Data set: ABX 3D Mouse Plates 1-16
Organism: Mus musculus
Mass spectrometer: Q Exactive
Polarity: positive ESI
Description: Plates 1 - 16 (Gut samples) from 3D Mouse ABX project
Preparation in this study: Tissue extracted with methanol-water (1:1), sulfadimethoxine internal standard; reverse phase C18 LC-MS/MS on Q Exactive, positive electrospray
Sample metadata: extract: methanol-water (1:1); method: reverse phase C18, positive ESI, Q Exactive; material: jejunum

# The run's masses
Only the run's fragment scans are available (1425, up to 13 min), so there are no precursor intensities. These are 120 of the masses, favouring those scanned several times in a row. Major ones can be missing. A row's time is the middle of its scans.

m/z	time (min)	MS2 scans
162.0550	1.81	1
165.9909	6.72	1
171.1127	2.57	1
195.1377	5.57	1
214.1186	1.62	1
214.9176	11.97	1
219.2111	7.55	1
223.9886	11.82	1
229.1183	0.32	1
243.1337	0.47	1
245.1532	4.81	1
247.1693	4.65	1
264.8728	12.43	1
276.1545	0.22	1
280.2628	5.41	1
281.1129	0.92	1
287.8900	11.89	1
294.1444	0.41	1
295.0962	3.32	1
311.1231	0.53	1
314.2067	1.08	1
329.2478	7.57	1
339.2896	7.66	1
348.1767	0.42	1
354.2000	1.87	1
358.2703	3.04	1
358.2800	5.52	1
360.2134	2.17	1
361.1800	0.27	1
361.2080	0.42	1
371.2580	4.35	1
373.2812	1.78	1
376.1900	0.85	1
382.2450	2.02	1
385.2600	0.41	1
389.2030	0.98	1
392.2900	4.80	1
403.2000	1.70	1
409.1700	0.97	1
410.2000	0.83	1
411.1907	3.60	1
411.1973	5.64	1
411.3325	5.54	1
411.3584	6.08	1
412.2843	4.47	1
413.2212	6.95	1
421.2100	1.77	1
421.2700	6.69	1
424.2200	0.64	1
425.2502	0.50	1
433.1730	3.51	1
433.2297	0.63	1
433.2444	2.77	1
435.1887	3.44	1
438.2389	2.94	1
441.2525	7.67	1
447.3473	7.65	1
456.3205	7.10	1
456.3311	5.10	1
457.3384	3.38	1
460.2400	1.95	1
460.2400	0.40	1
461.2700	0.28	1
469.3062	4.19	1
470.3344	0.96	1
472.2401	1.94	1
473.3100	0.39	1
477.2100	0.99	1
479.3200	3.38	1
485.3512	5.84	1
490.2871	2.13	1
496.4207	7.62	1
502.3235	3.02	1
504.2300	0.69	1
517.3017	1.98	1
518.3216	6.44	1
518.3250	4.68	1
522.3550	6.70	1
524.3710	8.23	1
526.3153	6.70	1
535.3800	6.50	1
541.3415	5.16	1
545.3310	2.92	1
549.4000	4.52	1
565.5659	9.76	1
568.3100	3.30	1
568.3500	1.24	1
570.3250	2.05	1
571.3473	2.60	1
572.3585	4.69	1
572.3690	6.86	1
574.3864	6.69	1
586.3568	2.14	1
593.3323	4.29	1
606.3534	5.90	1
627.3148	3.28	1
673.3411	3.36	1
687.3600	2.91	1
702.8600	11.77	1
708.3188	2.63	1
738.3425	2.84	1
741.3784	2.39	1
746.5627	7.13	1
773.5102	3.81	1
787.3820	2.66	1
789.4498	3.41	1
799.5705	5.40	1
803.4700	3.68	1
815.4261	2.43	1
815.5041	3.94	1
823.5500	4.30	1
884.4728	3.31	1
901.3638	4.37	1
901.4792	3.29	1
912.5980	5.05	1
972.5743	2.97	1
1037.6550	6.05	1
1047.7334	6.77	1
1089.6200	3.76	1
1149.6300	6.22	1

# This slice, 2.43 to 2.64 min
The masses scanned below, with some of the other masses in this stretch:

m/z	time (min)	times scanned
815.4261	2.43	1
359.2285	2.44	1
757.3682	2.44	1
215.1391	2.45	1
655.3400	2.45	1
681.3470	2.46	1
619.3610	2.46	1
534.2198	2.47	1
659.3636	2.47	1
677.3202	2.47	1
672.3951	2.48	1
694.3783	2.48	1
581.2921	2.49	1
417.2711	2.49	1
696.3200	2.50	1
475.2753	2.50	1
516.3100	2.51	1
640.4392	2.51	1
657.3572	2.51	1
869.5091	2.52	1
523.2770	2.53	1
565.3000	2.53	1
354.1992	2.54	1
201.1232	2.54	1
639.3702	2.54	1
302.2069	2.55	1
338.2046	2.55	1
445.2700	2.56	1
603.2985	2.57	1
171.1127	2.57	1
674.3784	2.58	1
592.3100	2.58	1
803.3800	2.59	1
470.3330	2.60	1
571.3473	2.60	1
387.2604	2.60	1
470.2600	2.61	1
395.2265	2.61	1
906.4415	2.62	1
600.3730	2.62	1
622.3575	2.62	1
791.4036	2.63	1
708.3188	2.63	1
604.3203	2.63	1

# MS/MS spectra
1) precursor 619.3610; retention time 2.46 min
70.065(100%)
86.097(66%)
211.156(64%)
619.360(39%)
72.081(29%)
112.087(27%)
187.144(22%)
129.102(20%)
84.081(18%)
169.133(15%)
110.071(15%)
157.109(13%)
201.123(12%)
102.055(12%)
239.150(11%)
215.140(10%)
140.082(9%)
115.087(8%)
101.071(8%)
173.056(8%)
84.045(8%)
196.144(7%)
Small ions: 140.082 C6H10N3O+, 115.087 C5H11N2O+, 112.087 C5H10N3+, 110.071 C5H8N3+, 102.055 C4H8NO2+, 101.071 C4H9N2O+, 86.097 C5H12N+, 84.081 C5H10N+, 84.045 C4H6NO+, 72.081 C4H10N+, 70.065 C4H8N+.

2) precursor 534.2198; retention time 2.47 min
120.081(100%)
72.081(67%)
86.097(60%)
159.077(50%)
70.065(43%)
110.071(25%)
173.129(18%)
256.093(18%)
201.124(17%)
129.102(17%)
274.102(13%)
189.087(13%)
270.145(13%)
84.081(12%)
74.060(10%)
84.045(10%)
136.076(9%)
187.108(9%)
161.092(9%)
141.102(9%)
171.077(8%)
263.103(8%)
Small ions: 173.129 C8H17N2O2+, 171.077 C7H11N2O3+, 161.092 C6H13N2O3+, 159.077 C6H11N2O3+, 141.102 C7H13N2O+, 136.076 C8H10NO+, 120.081 C8H10N+, 110.071 C5H8N3+, 86.097 C5H12N+, 84.081 C5H10N+, 84.045 C4H6NO+, 74.060 C3H8NO+, 72.081 C4H10N+, 70.065 C4H8N+.

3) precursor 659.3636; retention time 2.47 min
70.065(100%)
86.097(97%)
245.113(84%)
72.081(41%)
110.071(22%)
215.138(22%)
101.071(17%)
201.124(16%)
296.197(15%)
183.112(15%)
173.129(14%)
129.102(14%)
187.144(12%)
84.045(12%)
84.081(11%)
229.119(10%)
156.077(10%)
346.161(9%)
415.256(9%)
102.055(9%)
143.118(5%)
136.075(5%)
C29H51N6O11+; most likely C29H50N6O11 as [M+H]+. No structure assigned. Confidence 0.86.
Annotated peaks:
- 346.161 C14H24N3O7+
- 296.197 C15H26N3O3+
- 245.113 C10H17N2O5+
- 229.119 C10H17N2O4+
- 215.138 C10H19N2O3+
- 201.124 C9H17N2O3+
- 187.144 C9H19N2O2+
- 183.112 C9H15N2O2+
- 173.129 C8H17N2O2+
- 156.077 C6H10N3O2+
- 143.118 C7H15N2O+
- 136.075 C8H10NO+
- 110.071 C5H8N3+
- 102.055 C4H8NO2+
- 101.071 C4H9N2O+
- 86.097 C5H12N+
- 84.081 C5H10N+
- 84.045 C4H6NO+
- 72.081 C4H10N+
- 70.065 C4H8N+

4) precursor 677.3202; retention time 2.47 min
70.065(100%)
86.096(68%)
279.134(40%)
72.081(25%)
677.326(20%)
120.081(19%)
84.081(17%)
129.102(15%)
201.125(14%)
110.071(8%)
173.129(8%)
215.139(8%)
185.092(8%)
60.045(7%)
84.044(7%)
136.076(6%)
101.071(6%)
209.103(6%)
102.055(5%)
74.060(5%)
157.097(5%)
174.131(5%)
Ion formula probably C28H46N8NaO10+. This ion alone may not settle the call. Confidence 0.71.
Annotated peaks:
- 677.326 precursor
- 215.139 C10H19N2O3+
- 209.103 C9H13N4O2+
- 201.125 C12H18NaO+
- 185.092 C8H13N2O3+
- 173.129 C8H17N2O2+
- 157.097 C7H13N2O2+
- 136.076 C8H10NO+
- 120.081 C8H10N+
- 110.071 C5H8N3+
- 102.055 C4H8NO2+
- 101.071 C4H9N2O+
- 86.096 C5H12N+
- 84.081 C5H10N+
- 84.044 C4H6NO+
- 74.060 C3H8NO+
- 72.081 C4H10N+
- 70.065 C4H8N+
- 60.045 C2H6NO+

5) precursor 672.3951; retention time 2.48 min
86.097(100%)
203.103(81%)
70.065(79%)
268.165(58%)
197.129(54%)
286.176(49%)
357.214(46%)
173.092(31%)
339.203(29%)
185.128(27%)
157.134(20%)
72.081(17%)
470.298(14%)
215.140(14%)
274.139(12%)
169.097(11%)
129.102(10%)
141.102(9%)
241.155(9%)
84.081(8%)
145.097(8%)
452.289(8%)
Small ions: 173.092 C7H13N2O3+, 169.097 C8H13N2O2+, 157.134 C8H17N2O+, 145.097 C6H13N2O2+, 86.097 C5H12N+, 84.081 C5H10N+, 72.081 C4H10N+, 70.065 C4H8N+.

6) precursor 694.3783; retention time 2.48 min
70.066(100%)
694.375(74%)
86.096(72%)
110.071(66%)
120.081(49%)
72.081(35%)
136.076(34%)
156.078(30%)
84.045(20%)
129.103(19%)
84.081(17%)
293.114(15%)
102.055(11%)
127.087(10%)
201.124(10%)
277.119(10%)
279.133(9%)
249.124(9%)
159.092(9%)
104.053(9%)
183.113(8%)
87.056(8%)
Small ions: 136.076 C8H10NO+, 127.087 C6H11N2O+, 120.081 C8H10N+, 110.071 C5H8N3+, 102.055 C4H8NO2+, 87.056 C3H7N2O+, 86.096 C5H12N+, 84.081 C5H10N+, 84.045 C4H6NO+, 72.081 C4H10N+, 70.066 C4H8N+.

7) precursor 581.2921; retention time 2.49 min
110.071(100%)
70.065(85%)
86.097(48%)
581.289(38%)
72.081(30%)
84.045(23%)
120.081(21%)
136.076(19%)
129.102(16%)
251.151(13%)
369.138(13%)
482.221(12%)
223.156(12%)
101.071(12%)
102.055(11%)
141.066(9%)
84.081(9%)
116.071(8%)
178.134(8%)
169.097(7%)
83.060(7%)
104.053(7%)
Small ions: 169.097 C8H13N2O2+, 141.066 C6H9N2O2+, 136.076 C8H10NO+, 120.081 C8H10N+, 116.071 C5H10NO2+, 110.071 C5H8N3+, 102.055 C4H8NO2+, 101.071 C4H9N2O+, 86.097 C5H12N+, 84.081 C5H10N+, 84.045 C4H6NO+, 83.060 C4H7N2+, 72.081 C4H10N+, 70.065 C4H8N+.

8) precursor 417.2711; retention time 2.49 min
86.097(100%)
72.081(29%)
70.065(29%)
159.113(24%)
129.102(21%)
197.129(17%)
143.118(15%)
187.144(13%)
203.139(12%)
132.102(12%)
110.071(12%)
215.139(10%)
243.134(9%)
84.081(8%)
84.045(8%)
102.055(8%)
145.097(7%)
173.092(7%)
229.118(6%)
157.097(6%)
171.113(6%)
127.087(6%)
C19H37N4O6+; most likely C19H36N4O6 as [M+H]+. No structure assigned. Confidence 0.88. Class: Polypeptides.
Annotated peaks:
- 243.134 C11H19N2O4+ loss of C8H18N2O2
- 229.118 C10H17N2O4+ loss of C9H20N2O2
- 215.139 C10H19N2O3+
- 203.139 C9H19N2O3+
- 197.129 C10H17N2O2+
- 187.144 C9H19N2O2+
- 173.092 C7H13N2O3+
- 171.113 C8H15N2O2+
- 159.113 C7H15N2O2+
- 157.097 C7H13N2O2+
- 145.097 C6H13N2O2+
- 143.118 C7H15N2O+
- 132.102 C6H14NO2+
- 127.087 C6H11N2O+
- 110.071 C5H8N3+
- 102.055 C4H8NO2+
- 86.097 C5H12N+
- 84.081 C5H10N+
- 84.045 C4H6NO+
- 72.081 C4H10N+
- 70.065 C4H8N+

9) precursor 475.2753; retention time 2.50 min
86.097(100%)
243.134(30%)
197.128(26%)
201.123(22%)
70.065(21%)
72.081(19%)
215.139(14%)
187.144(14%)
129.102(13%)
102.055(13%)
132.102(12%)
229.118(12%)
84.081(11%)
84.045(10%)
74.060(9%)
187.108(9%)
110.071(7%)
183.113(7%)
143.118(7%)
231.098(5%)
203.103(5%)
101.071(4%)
C21H39N4O8+; most likely C21H38N4O8 as [M+H]+. No structure assigned. Confidence 0.87.
Annotated peaks:
- 243.134 C11H19N2O4+
- 231.098 C9H15N2O5+
- 229.118 C10H17N2O4+
- 215.139 C10H19N2O3+
- 203.103 C8H15N2O4+
- 201.123 C9H17N2O3+
- 197.128 C10H17N2O2+
- 187.144 C9H19N2O2+
- 187.108 C8H15N2O3+
- 183.113 C9H15N2O2+
- 143.118 C7H15N2O+
- 132.102 C6H14NO2+
- 110.071 C5H8N3+
- 102.055 C4H8NO2+
- 101.071 C4H9N2O+
- 86.097 C5H12N+
- 84.081 C5H10N+
- 84.045 C4H6NO+
- 74.060 C3H8NO+
- 72.081 C4H10N+
- 70.065 C4H8N+

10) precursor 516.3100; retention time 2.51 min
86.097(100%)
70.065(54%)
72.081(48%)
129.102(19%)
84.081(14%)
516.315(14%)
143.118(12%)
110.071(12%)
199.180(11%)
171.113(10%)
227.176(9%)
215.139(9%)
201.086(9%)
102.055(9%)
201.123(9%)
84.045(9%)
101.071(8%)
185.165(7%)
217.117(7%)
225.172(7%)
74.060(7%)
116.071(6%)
Small ions: 171.113 C8H15N2O2+, 143.118 C7H15N2O+, 116.071 C5H10NO2+, 110.071 C5H8N3+, 102.055 C4H8NO2+, 101.071 C4H9N2O+, 86.097 C5H12N+, 84.081 C5H10N+, 84.045 C4H6NO+, 74.060 C3H8NO+, 72.081 C4H10N+, 70.065 C4H8N+. Candidate ion formulas, none certain: C25H46N3O6S+ 0.48.

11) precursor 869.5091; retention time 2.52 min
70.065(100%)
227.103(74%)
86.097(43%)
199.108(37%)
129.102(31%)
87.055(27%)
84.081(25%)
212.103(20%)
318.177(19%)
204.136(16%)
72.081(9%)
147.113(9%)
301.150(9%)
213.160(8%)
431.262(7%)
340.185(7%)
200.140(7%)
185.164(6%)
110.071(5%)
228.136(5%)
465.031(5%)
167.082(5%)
C39H69N10O12+; most likely C39H68N10O12 as [M+H]+. No structure assigned. Confidence 0.77.
Annotated peaks:
- 227.103 C10H15N2O4+
- 213.160 C11H21N2O2+
- 212.103 C9H14N3O3+
- 200.140 C9H18N3O2+
- 199.108 C9H15N2O3+
- 185.164 C10H21N2O+
- 167.082 C8H11N2O2+
- 147.113 C6H15N2O2+
- 110.071 C5H8N3+
- 87.055 C3H7N2O+
- 86.097 C5H12N+
- 84.081 C5H10N+
- 72.081 C4H10N+
- 70.065 C4H8N+

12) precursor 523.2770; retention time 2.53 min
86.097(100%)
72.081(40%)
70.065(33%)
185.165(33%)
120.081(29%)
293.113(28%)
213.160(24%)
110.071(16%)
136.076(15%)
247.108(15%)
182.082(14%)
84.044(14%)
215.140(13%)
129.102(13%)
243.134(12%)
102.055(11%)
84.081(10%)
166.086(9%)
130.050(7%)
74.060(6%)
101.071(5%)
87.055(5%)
C25H39N4O8+; most likely C25H38N4O8 as [M+H]+. No structure assigned. Confidence 0.97. Class: Polypeptides.
Annotated peaks:
- 293.113 C14H17N2O5+
- 247.108 C13H15N2O3+
- 243.134 C11H19N2O4+
- 215.140 C10H19N2O3+
- 213.160 C11H21N2O2+
- 185.165 C10H21N2O+
- 182.082 C9H12NO3+
- 166.086 C9H12NO2+
- 136.076 C8H10NO+
- 130.050 C5H8NO3+
- 120.081 C8H10N+
- 110.071 C5H8N3+
- 102.055 C4H8NO2+
- 101.071 C4H9N2O+
- 87.055 C3H7N2O+
- 86.097 C5H12N+
- 84.081 C5H10N+
- 84.044 C4H6NO+
- 74.060 C3H8NO+
- 72.081 C4H10N+
- 70.065 C4H8N+
Possible structures for C25H38N4O8 [M+H]+ (probability):
- CC(C)CC(NC(=O)C(N)C(C)C)C(=O)NC(CCC(=O)O)C(=O)NC(Cc1ccc(O)cc1)C(=O)O (in silico) 0.15
- none of these 0.85

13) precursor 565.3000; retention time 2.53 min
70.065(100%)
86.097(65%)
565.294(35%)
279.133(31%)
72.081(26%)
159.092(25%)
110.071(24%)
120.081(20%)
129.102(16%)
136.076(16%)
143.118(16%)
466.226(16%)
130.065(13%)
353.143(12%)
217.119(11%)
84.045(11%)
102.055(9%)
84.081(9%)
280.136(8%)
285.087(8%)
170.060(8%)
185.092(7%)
Ion formula probably C26H41N6O8+. This scan alone may not settle the call. Confidence 0.62.
Annotated peaks:
- 565.294 precursor
- 353.143 C10H21N6O8+
- 285.087 C15H13N2O4+
- 279.133 C14H19N2O4+
- 217.119 C9H17N2O4+
- 185.092 C8H13N2O3+
- 170.060 C11H8NO+
- 159.092 C10H11N2+
- 143.118 C7H15N2O+
- 136.076 C8H10NO+
- 130.065 C9H8N+
- 120.081 C8H10N+
- 110.071 C5H8N3+
- 102.055 C4H8NO2+
- 86.097 C5H12N+
- 84.081 C5H10N+
- 84.045 C4H6NO+
- 72.081 C4H10N+
- 70.065 C4H8N+

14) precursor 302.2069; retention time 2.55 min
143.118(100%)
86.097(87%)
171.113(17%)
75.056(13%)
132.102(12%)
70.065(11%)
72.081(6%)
C14H28N3O4+; most likely C14H27N3O4 as [M+H]+. No structure assigned. Confidence 0.99.
Annotated peaks:
- 171.113 C8H15N2O2+ loss of C6H13NO2
- 143.118 C7H15N2O+ loss of C7H13NO3
- 132.102 C6H14NO2+ loss of C8H14N2O2
- 86.097 C5H12N+
- 75.056 C2H7N2O+
- 72.081 C4H10N+
- 70.065 C4H8N+
Possible structures for C14H27N3O4 [M+H]+ (probability):
- Gly-Ile-Ile, CCC(C)C(NC(=O)C(NC(=O)CN)C(C)CC)C(=O)O 0.17
- Gly-Leu-Ile, CCC(C)C(NC(=O)C(CC(C)C)NC(=O)CN)C(=O)O 0.05
- Gly-Ile-Leu, CCC(C)C(NC(=O)CN)C(=O)NC(CC(C)C)C(=O)O 0.04
- none of these 0.74

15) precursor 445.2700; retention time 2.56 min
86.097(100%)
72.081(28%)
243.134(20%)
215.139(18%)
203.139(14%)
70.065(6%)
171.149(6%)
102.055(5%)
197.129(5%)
Small ions: 171.149 C9H19N2O+, 102.055 C4H8NO2+, 86.097 C5H12N+, 72.081 C4H10N+, 70.065 C4H8N+. Candidate ion formulas, none certain: C25H37N2O5+ 0.40.

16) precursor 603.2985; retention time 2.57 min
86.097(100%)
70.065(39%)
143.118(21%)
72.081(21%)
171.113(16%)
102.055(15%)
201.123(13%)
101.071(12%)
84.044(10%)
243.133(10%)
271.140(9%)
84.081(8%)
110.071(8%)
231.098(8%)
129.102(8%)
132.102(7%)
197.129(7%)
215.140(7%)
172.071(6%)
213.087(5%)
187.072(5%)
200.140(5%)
Ion formula probably C25H43N6O11+. Confidence 0.71.
Annotated peaks:
- 271.140 C11H19N4O4+
- 243.133 C9H17N5O3+•
- 231.098 C9H15N2O5+
- 215.140 C10H19N2O3+
- 213.087 C9H13N2O4+
- 201.123 C9H17N2O3+
- 200.140 C9H18N3O2+
- 197.129 C10H17N2O2+
- 187.072 C7H11N2O4+
- 172.071 C6H10N3O3+
- 171.113 C8H15N2O2+
- 143.118 C7H15N2O+
- 132.102 C6H14NO2+
- 110.071 C5H8N3+
- 102.055 C4H8NO2+
- 101.071 C4H9N2O+
- 86.097 C5H12N+
- 84.081 C5H10N+
- 84.044 C4H6NO+
- 72.081 C4H10N+
- 70.065 C4H8N+

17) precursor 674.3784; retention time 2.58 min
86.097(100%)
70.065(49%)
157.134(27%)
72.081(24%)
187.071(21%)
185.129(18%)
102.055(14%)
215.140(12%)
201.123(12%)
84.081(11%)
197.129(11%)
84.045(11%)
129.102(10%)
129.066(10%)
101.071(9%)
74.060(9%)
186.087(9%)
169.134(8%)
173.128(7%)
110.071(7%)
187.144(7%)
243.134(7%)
Small ions: 173.128 C8H17N2O2+, 169.134 C9H17N2O+, 157.134 C8H17N2O+, 129.066 C5H9N2O2+, 110.071 C5H8N3+, 102.055 C4H8NO2+, 101.071 C4H9N2O+, 86.097 C5H12N+, 84.081 C5H10N+, 84.045 C4H6NO+, 74.060 C3H8NO+, 72.081 C4H10N+, 70.065 C4H8N+.

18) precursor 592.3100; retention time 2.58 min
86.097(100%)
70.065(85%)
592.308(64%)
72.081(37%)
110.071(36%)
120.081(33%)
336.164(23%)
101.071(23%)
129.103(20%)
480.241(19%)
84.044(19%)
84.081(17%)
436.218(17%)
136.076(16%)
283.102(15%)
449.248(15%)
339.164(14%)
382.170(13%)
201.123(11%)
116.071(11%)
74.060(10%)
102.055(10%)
Ion formula probably C27H42N7O8+. This spectrum alone may not be enough to confirm it. Confidence 0.53.
Annotated peaks:
- 592.308 precursor
- 449.248 C18H35N5O8+•
- 436.218 C20H30N5O6+ loss of C7H12N2O2
- 336.164 C10H22N7O6+
- 201.123 C9H17N2O3+
- 136.076 C8H10NO+
- 120.081 C8H10N+
- 116.071 C5H10NO2+
- 110.071 C5H8N3+
- 102.055 C4H8NO2+
- 101.071 C4H9N2O+
- 86.097 C5H12N+
- 84.081 C5H10N+
- 84.044 C4H6NO+
- 74.060 C3H8NO+
- 72.081 C4H10N+
- 70.065 C4H8N+

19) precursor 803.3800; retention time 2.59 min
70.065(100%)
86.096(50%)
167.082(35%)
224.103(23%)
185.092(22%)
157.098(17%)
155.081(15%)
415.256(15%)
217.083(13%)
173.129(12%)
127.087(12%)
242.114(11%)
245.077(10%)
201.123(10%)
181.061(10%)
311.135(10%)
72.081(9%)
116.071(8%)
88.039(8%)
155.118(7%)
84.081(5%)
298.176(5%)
Ion formula probably C33H55N8O15+. Confidence 0.88. Class: Polypeptides.
Annotated peaks:
- 298.176 C14H24N3O4+
- 245.077 C9H13N2O6+
- 224.103 C10H14N3O3+
- 201.123 C9H17N2O3+
- 185.092 C8H13N2O3+
- 181.061 C8H9N2O3+
- 173.129 C8H17N2O2+
- 167.082 C8H11N2O2+
- 157.098 C7H13N2O2+
- 155.118 C8H15N2O+
- 155.081 C7H11N2O2+
- 127.087 C6H11N2O+
- 116.071 C5H10NO2+
- 88.039 C3H6NO2+
- 86.096 C5H12N+
- 84.081 C5H10N+
- 72.081 C4H10N+
- 70.065 C4H8N+

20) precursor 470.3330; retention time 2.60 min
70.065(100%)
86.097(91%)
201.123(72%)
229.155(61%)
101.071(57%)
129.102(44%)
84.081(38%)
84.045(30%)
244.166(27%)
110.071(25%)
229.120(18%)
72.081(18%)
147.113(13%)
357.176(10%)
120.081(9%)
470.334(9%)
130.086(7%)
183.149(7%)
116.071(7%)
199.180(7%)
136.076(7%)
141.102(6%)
Small ions: 147.113 C6H15N2O2+, 141.102 C7H13N2O+, 136.076 C8H10NO+, 130.086 C6H12NO2+, 120.081 C8H10N+, 116.071 C5H10NO2+, 110.071 C5H8N3+, 101.071 C4H9N2O+, 86.097 C5H12N+, 84.081 C5H10N+, 84.045 C4H6NO+, 72.081 C4H10N+, 70.065 C4H8N+. Candidate ion formulas, none certain: C23H44N5O5+ 0.35.

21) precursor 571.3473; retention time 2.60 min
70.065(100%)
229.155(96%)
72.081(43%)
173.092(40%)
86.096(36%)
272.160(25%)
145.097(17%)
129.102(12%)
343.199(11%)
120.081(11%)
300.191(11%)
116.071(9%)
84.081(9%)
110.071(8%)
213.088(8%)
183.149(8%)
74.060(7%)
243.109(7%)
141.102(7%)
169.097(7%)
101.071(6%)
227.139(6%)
C26H47N6O8+; most likely C26H46N6O8 as [M+H]+. No structure assigned. Confidence 0.72.
Annotated peaks:
- 343.199 C15H27N4O5+
- 300.191 C14H26N3O4+
- 272.160 C12H22N3O4+
- 243.109 C9H15N4O4+
- 229.155 C11H21N2O3+
- 227.139 C11H19N2O3+
- 183.149 C10H19N2O+
- 173.092 C7H13N2O3+
- 169.097 C8H13N2O2+
- 145.097 C6H13N2O2+
- 141.102 C7H13N2O+
- 120.081 C8H10N+
- 116.071 C5H10NO2+
- 110.071 C5H8N3+
- 101.071 C4H9N2O+
- 86.096 C5H12N+
- 84.081 C5H10N+
- 74.060 C3H8NO+
- 72.081 C4H10N+
- 70.065 C4H8N+

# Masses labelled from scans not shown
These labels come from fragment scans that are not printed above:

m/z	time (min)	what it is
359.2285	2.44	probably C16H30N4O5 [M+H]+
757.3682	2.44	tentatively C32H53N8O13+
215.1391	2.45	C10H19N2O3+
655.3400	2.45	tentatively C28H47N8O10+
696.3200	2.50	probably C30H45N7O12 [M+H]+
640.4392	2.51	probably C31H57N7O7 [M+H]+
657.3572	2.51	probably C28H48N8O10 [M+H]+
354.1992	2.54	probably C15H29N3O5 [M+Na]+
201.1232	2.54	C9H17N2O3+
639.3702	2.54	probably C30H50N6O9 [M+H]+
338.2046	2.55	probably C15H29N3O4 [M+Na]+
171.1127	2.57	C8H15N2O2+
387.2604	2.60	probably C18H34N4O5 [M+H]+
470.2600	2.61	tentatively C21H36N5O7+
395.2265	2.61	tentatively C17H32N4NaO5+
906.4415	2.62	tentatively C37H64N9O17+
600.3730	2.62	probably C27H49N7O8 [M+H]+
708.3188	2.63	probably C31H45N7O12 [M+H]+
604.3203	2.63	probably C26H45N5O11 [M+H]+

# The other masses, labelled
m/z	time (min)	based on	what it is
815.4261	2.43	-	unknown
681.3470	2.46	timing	probably [M+Na]+ of the molecule that gives 659.3636 (C29H50N6O11)
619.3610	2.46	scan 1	unknown
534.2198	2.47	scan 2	unknown
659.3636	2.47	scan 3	probably C29H50N6O11 [M+H]+
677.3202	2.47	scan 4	tentatively C28H46N8NaO10+
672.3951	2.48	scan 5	unknown
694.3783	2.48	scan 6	unknown
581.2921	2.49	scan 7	unknown
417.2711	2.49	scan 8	probably C19H36N4O6 [M+H]+
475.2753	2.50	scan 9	probably C21H38N4O8 [M+H]+
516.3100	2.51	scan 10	unknown
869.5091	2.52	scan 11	probably C39H68N10O12 [M+H]+
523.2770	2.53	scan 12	probably C25H38N4O8 [M+H]+
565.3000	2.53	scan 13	tentatively C26H41N6O8+
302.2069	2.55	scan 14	probably C14H27N3O4 [M+H]+
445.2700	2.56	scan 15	unknown
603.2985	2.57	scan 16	tentatively C25H43N6O11+
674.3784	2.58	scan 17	unknown
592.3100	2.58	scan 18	tentatively C27H42N7O8+
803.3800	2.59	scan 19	tentatively C33H55N8O15+
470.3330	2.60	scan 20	unknown
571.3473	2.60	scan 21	probably C26H46N6O8 [M+H]+
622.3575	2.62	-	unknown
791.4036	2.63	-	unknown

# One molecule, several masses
- At 2.47 min, 2 masses probably come from one molecule, C29H50N6O11: 659.3636 [M+H]+ and 681.3470 [M+Na]+.